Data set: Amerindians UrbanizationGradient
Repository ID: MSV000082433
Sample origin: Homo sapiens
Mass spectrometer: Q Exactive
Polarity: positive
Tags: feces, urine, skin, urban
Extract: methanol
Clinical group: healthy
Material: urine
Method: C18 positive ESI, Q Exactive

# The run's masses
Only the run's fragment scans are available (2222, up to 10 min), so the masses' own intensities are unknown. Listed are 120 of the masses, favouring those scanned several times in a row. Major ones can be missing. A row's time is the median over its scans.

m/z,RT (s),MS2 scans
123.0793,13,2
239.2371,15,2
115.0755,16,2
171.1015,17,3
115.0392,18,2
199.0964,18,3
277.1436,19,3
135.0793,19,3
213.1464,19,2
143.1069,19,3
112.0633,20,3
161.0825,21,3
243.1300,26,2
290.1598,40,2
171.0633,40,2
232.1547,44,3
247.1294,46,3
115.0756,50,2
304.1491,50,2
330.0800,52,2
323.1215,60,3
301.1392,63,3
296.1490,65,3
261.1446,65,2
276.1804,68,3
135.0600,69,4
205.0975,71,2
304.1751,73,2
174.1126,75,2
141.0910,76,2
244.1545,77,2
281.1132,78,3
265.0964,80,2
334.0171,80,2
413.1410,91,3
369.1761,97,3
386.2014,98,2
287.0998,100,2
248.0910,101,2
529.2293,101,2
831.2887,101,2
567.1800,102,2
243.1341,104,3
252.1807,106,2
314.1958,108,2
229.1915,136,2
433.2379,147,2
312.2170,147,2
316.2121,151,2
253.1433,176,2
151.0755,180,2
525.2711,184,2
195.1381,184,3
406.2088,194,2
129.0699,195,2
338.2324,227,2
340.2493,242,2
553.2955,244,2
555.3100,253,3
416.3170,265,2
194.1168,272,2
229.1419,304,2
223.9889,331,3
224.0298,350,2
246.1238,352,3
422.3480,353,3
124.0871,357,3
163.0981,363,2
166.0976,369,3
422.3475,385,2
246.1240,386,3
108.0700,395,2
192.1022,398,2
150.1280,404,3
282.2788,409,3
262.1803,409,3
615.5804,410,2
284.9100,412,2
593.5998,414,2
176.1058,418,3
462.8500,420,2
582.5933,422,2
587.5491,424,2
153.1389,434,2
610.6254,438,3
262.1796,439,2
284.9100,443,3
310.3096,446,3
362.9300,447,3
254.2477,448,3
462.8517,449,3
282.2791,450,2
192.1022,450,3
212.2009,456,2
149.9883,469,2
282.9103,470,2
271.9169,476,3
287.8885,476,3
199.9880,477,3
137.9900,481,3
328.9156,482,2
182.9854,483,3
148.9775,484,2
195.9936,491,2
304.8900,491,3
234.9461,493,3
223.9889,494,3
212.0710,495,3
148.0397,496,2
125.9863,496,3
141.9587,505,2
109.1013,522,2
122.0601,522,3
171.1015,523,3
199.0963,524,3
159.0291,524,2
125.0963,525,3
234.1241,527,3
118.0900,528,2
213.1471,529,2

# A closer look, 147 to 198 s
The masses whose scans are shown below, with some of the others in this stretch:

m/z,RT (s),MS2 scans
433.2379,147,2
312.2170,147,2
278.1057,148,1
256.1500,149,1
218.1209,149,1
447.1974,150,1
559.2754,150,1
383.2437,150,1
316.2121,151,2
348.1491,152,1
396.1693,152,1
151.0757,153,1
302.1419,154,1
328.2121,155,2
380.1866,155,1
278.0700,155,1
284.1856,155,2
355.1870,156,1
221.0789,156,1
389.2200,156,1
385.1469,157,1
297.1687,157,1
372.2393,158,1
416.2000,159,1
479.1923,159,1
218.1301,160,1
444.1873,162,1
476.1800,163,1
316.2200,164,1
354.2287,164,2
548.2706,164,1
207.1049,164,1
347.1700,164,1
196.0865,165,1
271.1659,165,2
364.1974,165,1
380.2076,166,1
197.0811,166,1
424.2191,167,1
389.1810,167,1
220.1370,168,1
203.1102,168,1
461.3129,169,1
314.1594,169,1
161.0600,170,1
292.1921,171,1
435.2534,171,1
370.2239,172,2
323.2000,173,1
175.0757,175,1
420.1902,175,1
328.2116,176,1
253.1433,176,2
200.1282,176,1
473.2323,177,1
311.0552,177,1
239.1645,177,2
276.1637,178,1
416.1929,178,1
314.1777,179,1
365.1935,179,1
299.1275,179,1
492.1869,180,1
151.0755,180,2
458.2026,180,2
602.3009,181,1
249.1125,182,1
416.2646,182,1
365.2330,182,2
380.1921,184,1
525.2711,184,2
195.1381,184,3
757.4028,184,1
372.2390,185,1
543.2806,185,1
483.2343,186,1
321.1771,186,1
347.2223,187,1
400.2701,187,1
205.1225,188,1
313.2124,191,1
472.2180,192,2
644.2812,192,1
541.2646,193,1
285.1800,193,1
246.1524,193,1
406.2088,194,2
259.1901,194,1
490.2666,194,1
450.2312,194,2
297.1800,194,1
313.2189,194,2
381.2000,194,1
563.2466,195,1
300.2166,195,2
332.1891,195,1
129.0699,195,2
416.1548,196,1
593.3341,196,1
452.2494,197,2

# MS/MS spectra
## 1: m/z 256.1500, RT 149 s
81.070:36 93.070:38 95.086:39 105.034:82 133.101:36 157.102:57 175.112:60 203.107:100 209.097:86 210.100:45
Low-mass fragments fit 133.101 C10H13+, 95.086 C7H11+, 93.070 C7H9+, 81.070 C6H9+. No confident formula. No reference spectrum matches.

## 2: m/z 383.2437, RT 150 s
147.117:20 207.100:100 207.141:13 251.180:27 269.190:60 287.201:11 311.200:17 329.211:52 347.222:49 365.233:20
Mass differences fit H2O to 365.233, 2 H2O to 347.222, 3 H2O to 329.211. C21H35O6+; most likely C21H34O6 as [M+H]+. No structure assigned. A better scan would help confirm this. Confidence 0.89.

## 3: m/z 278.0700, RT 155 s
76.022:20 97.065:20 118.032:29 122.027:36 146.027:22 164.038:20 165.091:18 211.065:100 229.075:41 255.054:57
Mass differences fit C5H8O4 to 146.027. Low-mass fragments fit 97.065 C6H9O+. No confident formula. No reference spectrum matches.

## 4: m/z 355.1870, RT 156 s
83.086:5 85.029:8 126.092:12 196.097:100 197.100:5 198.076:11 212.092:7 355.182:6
Candidate ion formulas, none certain: C17H27N2O6+, score 0.63. Assuming C17H27N2O6+: fragments: 212.092 C10H14NO4+, 198.076 C9H12NO4+, 196.097 C10H14NO3+, 126.092 C7H12NO+, 85.029 C4H5O2+, 83.086 C6H11+. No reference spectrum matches.

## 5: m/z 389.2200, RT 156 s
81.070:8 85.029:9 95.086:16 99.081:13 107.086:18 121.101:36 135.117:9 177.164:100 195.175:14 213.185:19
Peaks explained: 177.164 C13H21+, 121.101 C9H13+. C19H33O8+; most likely C19H32O8 as [M+H]+. No structure assigned. Confidence 0.86.

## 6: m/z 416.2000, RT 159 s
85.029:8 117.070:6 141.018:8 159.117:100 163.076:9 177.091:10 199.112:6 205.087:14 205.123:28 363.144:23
Low-mass fragments fit 159.117 C12H15+, 117.070 C9H9+, 85.029 C4H5O2+. Candidate ion formulas, none certain: C22H30N3O3S+, score 0.28. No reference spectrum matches.

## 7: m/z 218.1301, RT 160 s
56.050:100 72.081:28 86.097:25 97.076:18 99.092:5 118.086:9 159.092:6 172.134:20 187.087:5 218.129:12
Peaks explained: 159.092 C10H11N2+, 99.092 C5H11N2+, 97.076 C5H9N2+, 86.097 C5H12N+, 72.081 C4H10N+, 56.050 C3H6N+. Likely Noramidopyrine, CNc1c(C)n(C)n(-c2ccccc2)c1=O (C12H15N3O, [M+H]+). Confidence 0.73.
Candidates for C12H15N3O [M+H]+, with the chance of each: Noramidopyrine, CNc1c(C)n(C)n(-c2ccccc2)c1=O 73%; none of these 27%

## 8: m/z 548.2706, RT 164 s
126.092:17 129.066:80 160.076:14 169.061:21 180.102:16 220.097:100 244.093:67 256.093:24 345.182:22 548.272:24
Low-mass fragments fit 169.061 C7H9N2O3+, 129.066 C5H9N2O2+, 126.092 C7H12NO+. No confident formula. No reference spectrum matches.

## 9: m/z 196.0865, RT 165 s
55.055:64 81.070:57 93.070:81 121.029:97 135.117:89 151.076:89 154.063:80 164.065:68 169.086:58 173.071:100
Low-mass fragments fit 93.070 C7H9+, 55.055 C4H7+. No confident formula. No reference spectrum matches.

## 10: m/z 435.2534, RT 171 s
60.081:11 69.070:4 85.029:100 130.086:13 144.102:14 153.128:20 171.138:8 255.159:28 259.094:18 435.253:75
Low-mass fragments fit 153.128 C10H17O+, 144.102 C7H14NO2+, 130.086 C6H12NO2+, 85.029 C4H5O2+, 60.081 C3H10N+. Possible markers: 85.029 (the acylcarnitine marker). No confident formula. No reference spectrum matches.

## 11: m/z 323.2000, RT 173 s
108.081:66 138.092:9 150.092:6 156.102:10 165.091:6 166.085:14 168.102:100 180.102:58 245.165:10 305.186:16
Low-mass fragments fit 108.081 C7H10N+. No confident formula. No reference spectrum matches.

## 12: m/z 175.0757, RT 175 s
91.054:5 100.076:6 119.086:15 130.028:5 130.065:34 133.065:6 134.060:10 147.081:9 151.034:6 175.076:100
Mass differences fit CO to 147.081, C2H2O to 133.065. Low-mass fragments fit 130.065 C9H8N+, 119.086 C9H11+, 100.076 C5H10NO+, 91.054 C7H7+. Possible markers: 130.065 (indole methylene), 91.054 (benzyl or tropylium). No confident formula. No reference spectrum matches.

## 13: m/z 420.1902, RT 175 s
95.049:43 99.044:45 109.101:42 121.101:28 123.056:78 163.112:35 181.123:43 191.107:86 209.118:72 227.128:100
Low-mass fragments fit 163.112 C11H15O+, 123.056 C6H7N2O+, 109.101 C8H13+, 99.044 C5H7O2+, 95.049 C6H7O+. No confident formula. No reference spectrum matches.

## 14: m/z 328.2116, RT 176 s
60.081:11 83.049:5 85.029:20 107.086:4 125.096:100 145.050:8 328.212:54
Assigned ions: 125.096 C8H13O+, 85.029 C4H5O2+. Tentative composition C17H30NO5+. Confidence 0.66.

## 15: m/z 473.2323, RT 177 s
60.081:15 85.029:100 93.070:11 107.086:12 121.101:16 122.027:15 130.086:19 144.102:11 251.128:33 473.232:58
Assigned ions: 251.128 C14H19O4+, 85.029 C4H5O2+. Tentative composition C22H37N2O7S+. Confidence 0.78.
Candidates for C22H36N2O7S [M+H]+, with the chance of each: CCC=CCC=CC(CC(=O)OC(CC(=O)[O-])C[N+](C)(C)C)SCC(NC(C)=O)C(=O)O (in silico) 13%; none of these 87%

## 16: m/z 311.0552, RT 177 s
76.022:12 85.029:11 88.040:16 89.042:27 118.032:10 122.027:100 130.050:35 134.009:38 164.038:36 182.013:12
Mass differences fit C5H7NO3 to 182.013. Assigned product ions: 164.038 C5H10NO3S+, 134.009 C4H8NS2+, 130.050 C5H8NO3+, 122.027 C3H8NO2S+, 89.042 C4H9S+, 88.040 C3H6NO2+. [M+H]+ of C10H18N2O3S3; best candidate, uncertain: CSCCCNC(=S)SCC(NC(C)=O)C(=O)O. Confidence 0.63. Likely class: Carboxylic acids and derivatives.
Candidates for C10H18N2O3S3 [M+H]+, with the chance of each: CSCCCNC(=S)SCC(NC(C)=O)C(=O)O 63%; none of these 37%

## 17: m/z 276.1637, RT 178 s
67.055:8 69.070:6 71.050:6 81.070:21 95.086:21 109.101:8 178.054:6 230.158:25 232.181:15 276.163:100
Mass differences fit CH2O2 to 230.158. Candidate ion formulas, none certain: C13H26NO3S+, score 0.78. Top candidate: [M+H]+ of C13H25NO3S. Assuming C13H26NO3S+: assigned product ions: 230.158 C12H24NOS+, 95.086 C7H11+, 81.070 C6H9+, 67.055 C5H7+. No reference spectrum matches.

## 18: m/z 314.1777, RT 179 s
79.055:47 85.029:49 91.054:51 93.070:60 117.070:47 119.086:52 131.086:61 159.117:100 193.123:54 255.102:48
Candidate ion formulas, none certain: C16H28NO3S+, score 0.78. Assuming C16H28NO3S+: assigned product ions: 159.117 C12H15+, 131.086 C10H11+, 93.070 C7H9+. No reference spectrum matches.

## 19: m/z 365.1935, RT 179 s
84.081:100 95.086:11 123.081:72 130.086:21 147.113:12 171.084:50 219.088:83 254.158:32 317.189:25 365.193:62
Mass differences fit CH4S to 317.189. Candidate ion formulas, none certain: C16H33N2O3S2+, score 0.64. Top candidate: [M+H]+ of C16H32N2O3S2. Assuming C16H33N2O3S2+: assigned ions: 317.189 C15H29N2O3S+, 254.158 C14H24NOS+, 219.088 C10H19OS2+, 171.084 C9H15OS+, 123.081 C8H11O+, 84.081 C5H10N+. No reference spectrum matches.

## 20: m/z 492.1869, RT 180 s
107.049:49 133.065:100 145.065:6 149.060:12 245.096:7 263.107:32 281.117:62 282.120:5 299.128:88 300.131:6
Fragment formulas: 299.128 C18H19O4+, 281.117 C18H17O3+, 263.107 C18H15O2+, 149.060 C9H9O2+, 133.065 C9H9O+, 107.049 C7H7O+. [M+NH4]+ of C24H26O10; a weak lead is Enterolactone 3''-glucuronide, O=C1OCC(Cc2cccc(OC3OC(C(=O)O)C(O)C(O)C3O)c2)C1Cc1cccc(O)c1 or something close to it. Confidence 0.52.
Candidates for C24H26O10 [M+NH4]+, with the chance of each: Enterolactone 3''-glucuronide, O=C1OCC(Cc2cccc(OC3OC(C(=O)O)C(O)C(O)C3O)c2)C1Cc1cccc(O)c1 26%; Enterolactone 3'-glucuronide, O=C1OCC(Cc2cccc(O)c2)C1Cc1cccc(OC2OC(C(=O)O)C(O)C(O)C2O)c1 24%; none of these 50%

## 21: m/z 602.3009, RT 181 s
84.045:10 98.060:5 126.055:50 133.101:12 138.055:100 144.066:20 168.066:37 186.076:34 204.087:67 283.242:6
Fragment formulas: 204.087 C8H14NO5+, 168.066 C8H10NO3+, 138.055 C7H8NO2+, 126.055 C6H8NO2+. Tentative composition C29H48NO10S+. Confidence 0.61.

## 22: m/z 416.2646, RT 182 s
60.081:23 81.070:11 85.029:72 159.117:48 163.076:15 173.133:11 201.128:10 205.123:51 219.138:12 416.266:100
Assigned ions: 205.123 C13H17O2+, 159.117 C12H15+, 85.029 C4H5O2+, 60.081 C3H10N+. C21H38NO7+; most likely C21H37NO7 as [M+H]+. No structure assigned. Confidence 0.95.

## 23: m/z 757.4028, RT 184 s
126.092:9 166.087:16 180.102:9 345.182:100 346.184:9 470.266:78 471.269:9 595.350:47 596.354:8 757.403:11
Mass differences fit C6H10O5 to 595.350. Fragment formulas: 470.266 C26H36N3O5+, 345.182 C19H25N2O4+. Tentative composition C39H57N4O11+. Confidence 0.51.

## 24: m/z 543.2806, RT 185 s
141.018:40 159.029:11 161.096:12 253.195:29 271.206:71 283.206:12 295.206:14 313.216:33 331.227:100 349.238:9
Fragments: 331.227 C21H31O3+, 271.206 C19H27O+, 141.018 C6H5O4+. C27H43O11+; most likely C27H42O11 as [M+H]+. No structure assigned. Confidence 0.91.
Candidates for C27H42O11 [M+H]+, with the chance of each: CC12CCC(OC3OC(C(=O)O)C(O)C(O)C3O)CC1CCC1C2C(=O)CC2(C)C1CCC2(O)C(O)CO 23%; Cortolone-3-glucuronide, CC12CC(OC3OC(C(=O)O)C(O)C(O)C3O)CCC1CCC1C2C(=O)CC2(C)C1CCC2(O)C(O)CO 13%; CC12CCC(O)CC1CCC1C2C(O)CC2(C)C1CCC2(O)C(=O)COC1OC(C(=O)O)C(O)C(O)C1O 5%; none of these 59%

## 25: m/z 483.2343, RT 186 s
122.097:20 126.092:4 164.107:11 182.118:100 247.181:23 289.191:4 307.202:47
Mass differences fit C6H8O6 to 307.202. Low-mass fragments fit 164.107 C10H14NO+, 122.097 C8H12N+. No confident formula. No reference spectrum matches.

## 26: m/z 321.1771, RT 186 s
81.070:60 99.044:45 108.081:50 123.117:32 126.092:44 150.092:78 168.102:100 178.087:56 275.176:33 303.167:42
Mass differences fit H2O to 303.167. Low-mass fragments fit 150.092 C9H12NO+, 126.092 C7H12NO+, 108.081 C7H10N+, 99.044 C5H7O2+, 81.070 C6H9+. Candidate ion formulas, none certain: C12H25N4O6+, score 0.33. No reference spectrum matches.

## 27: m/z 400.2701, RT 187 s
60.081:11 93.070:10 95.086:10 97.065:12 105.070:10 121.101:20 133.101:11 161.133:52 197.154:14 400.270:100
Peaks explained: 197.154 C12H21O2+, 161.133 C12H17+, 121.101 C9H13+, 97.065 C6H9O+. Tentatively the lipid CAR 14:2;O2 (C21H37NO6, [M+H]+). Confidence 0.59.

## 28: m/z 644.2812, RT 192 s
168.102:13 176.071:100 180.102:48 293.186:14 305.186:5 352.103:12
Candidate ion formulas, none certain: C32H42N3O11+, score 0.11. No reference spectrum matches.

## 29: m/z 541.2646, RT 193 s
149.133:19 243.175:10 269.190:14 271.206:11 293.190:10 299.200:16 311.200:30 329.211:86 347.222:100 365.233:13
Mass differences fit C6H8O6 to 365.233. Peaks explained: 347.222 C21H31O4+, 329.211 C21H29O3+. [M+H]+ of C27H40O11; a weak lead is CC12CCC(OC3OC(C(=O)O)C(O)C(O)C3O)CC1CCC1C2C(=O)CC2(C)C1CCC2(O)C(=O)CO or something close to it. Confidence 0.52.
Candidates for C27H40O11 [M+H]+, with the chance of each: CC12CCC(OC3OC(C(=O)O)C(O)C(O)C3O)CC1CCC1C2C(=O)CC2(C)C1CCC2(O)C(=O)CO 33%; CC12CCC(O)CC1CCC1C2C(=O)CC2(C)C1CCC2(O)C(=O)COC1OC(C(=O)O)C(O)C(O)C1O 23%; none of these 44%

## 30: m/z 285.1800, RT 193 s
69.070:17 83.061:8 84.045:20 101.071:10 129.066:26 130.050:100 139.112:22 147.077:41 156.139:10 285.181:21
Assigned ions: 147.077 C5H11N2O3+, 130.050 C5H8NO3+, 129.066 C5H9N2O2+. The ion is C14H25N2O4+. Confidence 1.00.

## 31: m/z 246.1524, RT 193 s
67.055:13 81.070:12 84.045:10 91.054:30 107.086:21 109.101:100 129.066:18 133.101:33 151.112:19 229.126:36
Peaks explained: 229.126 C12H21O2S+, 109.101 C8H13+. The ion is C12H24NO2S+. Confidence 0.97.

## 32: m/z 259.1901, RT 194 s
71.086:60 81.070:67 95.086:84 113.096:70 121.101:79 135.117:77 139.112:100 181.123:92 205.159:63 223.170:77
Assigned product ions: 181.123 C11H17O2+, 139.112 C9H15O+. Tentative composition C14H27O4+. Confidence 0.59.

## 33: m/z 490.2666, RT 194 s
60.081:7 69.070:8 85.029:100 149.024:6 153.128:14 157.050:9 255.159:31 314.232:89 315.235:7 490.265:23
Fragments: 314.232 C17H32NO4+, 255.159 C14H23O4+, 153.128 C10H17O+, 85.029 C4H5O2+. The ion is C23H40NO10+. Confidence 0.94.

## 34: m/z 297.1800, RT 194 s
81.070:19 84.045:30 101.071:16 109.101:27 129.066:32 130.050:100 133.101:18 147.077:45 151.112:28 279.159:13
Fragments: 147.077 C5H11N2O3+, 130.050 C5H8NO3+, 129.066 C5H9N2O2+, 84.045 C4H6NO+. C15H25N2O4+; most likely C15H24N2O4 as [M+H]+. No structure assigned. Confidence 0.71. Likely class: Carboxylic acids and derivatives.

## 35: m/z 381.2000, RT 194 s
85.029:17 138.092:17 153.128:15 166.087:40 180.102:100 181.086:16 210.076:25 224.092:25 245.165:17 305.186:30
Low-mass fragments fit 153.128 C10H17O+, 138.092 C8H12NO+, 85.029 C4H5O2+. Candidate ion formulas, none certain: C17H30N2NaO6+, score 0.11. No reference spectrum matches.

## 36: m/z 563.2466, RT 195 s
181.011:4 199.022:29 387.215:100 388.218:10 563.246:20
Comes out with scan 29, and the two masses fit one molecule, C27H40O11, as [M+H]+ there and [M+Na]+ here. So this ion is probably C27H40NaO11+.
Candidates for C27H40O11 [M+Na]+, with the chance of each: Tetrahydroaldosterone-3-glucuronide, CC12CCC(OC3OC(C(=O)O)C(O)C(O)C3O)CC1CCC1C2C2CC3(C(O)O2)C(C(=O)CO)CCC13 17%; CC12CCC(O)CC1CCC1C2C(=O)CC2(C)C1CCC2(O)C(=O)COC1OC(C(=O)O)C(O)C(O)C1O 12%; none of these 71%

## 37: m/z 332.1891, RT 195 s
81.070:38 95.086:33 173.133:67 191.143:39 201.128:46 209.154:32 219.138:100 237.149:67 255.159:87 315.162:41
The ion is C16H30NO4S+. Confidence 0.90.

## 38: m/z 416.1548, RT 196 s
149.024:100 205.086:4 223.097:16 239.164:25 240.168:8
Fragments: 239.164 C14H23O3+, 223.097 C12H15O4+, 205.086 C12H13O3+, 149.024 C8H5O3+. [M+NH4]+ of C18H22O10; a weak lead is CCCCOC(=O)c1ccccc1C(=O)OC1OC(C(=O)O)C(O)C(O)C1O or something close to it. Confidence 0.68.

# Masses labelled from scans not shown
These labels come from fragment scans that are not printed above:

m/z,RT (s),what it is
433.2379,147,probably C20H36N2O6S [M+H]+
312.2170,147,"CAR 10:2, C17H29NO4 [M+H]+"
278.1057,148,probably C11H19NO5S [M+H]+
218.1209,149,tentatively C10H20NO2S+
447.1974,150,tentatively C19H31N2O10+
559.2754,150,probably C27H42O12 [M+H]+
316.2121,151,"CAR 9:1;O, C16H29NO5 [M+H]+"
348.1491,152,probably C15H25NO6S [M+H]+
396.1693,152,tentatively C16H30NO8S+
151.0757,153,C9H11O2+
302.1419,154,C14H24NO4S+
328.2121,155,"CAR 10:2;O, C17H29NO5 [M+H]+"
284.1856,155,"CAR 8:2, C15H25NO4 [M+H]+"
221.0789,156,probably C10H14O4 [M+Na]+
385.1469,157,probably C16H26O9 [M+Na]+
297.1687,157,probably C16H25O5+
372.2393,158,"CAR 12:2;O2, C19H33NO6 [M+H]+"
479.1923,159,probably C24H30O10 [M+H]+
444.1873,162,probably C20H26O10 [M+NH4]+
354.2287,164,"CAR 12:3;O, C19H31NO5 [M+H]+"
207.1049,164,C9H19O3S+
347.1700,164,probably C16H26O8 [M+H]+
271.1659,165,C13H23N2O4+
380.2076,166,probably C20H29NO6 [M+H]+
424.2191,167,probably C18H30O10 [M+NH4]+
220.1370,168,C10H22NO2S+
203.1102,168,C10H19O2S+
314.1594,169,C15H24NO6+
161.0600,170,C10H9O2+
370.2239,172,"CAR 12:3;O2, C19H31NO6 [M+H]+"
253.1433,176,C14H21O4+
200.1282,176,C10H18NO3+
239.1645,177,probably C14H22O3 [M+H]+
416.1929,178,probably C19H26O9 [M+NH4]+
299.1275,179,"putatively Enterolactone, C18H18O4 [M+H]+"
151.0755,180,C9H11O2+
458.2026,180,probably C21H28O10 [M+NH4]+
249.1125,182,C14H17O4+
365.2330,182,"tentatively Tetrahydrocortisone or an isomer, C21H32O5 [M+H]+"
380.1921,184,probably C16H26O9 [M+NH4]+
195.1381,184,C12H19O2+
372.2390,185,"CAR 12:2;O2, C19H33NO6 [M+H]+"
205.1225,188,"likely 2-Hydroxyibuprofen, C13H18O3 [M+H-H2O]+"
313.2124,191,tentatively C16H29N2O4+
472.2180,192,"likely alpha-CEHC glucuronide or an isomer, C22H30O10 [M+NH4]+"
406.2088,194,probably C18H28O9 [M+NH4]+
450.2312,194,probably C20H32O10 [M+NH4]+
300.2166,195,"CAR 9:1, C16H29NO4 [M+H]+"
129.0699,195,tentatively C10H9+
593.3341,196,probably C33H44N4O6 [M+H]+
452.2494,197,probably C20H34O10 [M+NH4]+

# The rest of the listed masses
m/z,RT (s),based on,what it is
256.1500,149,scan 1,unknown
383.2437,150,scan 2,probably C21H34O6 [M+H]+
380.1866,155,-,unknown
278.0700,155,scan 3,unknown
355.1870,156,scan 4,unknown
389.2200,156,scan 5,probably C19H32O8 [M+H]+
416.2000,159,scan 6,unknown
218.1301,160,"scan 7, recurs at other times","likely Noramidopyrine, C12H15N3O [M+H]+ (perhaps background, or a peak's tail)"
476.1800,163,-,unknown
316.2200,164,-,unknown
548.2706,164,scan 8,unknown
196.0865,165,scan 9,unknown
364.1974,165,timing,probably [M+NH4]+ of the molecule that gives 347.1700 (C16H26O8)
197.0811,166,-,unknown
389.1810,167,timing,probably [M+H-H2O]+ of the molecule that gives 424.2191 (C18H30O10)
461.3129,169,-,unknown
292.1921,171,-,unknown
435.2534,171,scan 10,unknown
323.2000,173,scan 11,unknown
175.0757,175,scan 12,unknown
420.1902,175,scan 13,unknown
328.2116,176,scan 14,tentatively C17H30NO5+
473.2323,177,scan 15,tentatively C22H37N2O7S+
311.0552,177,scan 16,"tentatively CSCCCNC(=S)SCC(NC(C)=O)C(=O)O, C10H18N2O3S3 [M+H]+"
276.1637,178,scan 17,unknown
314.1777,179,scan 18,unknown
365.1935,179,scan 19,unknown
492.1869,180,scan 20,"tentatively Enterolactone 3''-glucuronide or an isomer, C24H26O10 [M+NH4]+"
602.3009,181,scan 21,tentatively C29H48NO10S+
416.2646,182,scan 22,probably C21H37NO7 [M+H]+
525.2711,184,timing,probably [M+H-H2O]+ of the molecule that gives 543.2806 (C27H42O11)
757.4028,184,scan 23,tentatively C39H57N4O11+
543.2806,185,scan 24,probably C27H42O11 [M+H]+
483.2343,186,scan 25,unknown
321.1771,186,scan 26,unknown
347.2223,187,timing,probably [M+H-H2O]+ of the molecule that gives 365.2330 (tentatively Tetrahydrocortisone or an isomer)
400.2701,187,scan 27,"tentatively CAR 14:2;O2, C21H37NO6 [M+H]+"
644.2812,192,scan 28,unknown
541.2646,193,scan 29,"tentatively CC12CCC(OC3OC(C(=O)O)C(O)C(O)C3O)CC1CCC1C2C(=O)CC2(C)C1CCC2(O)C(=O)CO or an isomer, C27H40O11 [M+H]+"
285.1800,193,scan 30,C14H25N2O4+
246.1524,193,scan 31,C12H24NO2S+
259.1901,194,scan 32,tentatively C14H27O4+
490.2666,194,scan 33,C23H40NO10+
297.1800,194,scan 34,probably C15H24N2O4 [M+H]+
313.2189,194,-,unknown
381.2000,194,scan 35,unknown
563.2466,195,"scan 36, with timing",probably [M+Na]+ of the molecule that gives 541.2646 (C27H40O11)
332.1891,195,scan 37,C16H30NO4S+
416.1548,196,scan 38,"tentatively CCCCOC(=O)c1ccccc1C(=O)OC1OC(C(=O)O)C(O)C(O)C1O or an isomer, C18H22O10 [M+NH4]+, usually a lab contaminant"

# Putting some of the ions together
- At 164 s, 2 masses probably come from one molecule, C16H26O8: 347.1700 [M+H]+ and 364.1974 [M+NH4]+.
- At 167 s, 2 masses probably come from one molecule, C18H30O10: 424.2191 [M+NH4]+ and 389.1810 [M+H-H2O]+.
- At 182 s, 2 masses probably come from one molecule, tentatively Tetrahydrocortisone or an isomer (C21H32O5): 365.2330 [M+H]+ and 347.2223 [M+H-H2O]+.
- At 185 s, 2 masses probably come from one molecule, C27H42O11: 543.2806 [M+H]+ and 525.2711 [M+H-H2O]+.
- At 193 s, 2 masses probably come from one molecule, tentatively CC12CCC(OC3OC(C(=O)O)C(O)C(O)C3O)CC1CCC1C2C(=O)CC2(C)C1CCC2(O)C(=O)CO or an isomer (C27H40O11): 541.2646 [M+H]+ and 563.2466 [M+Na]+.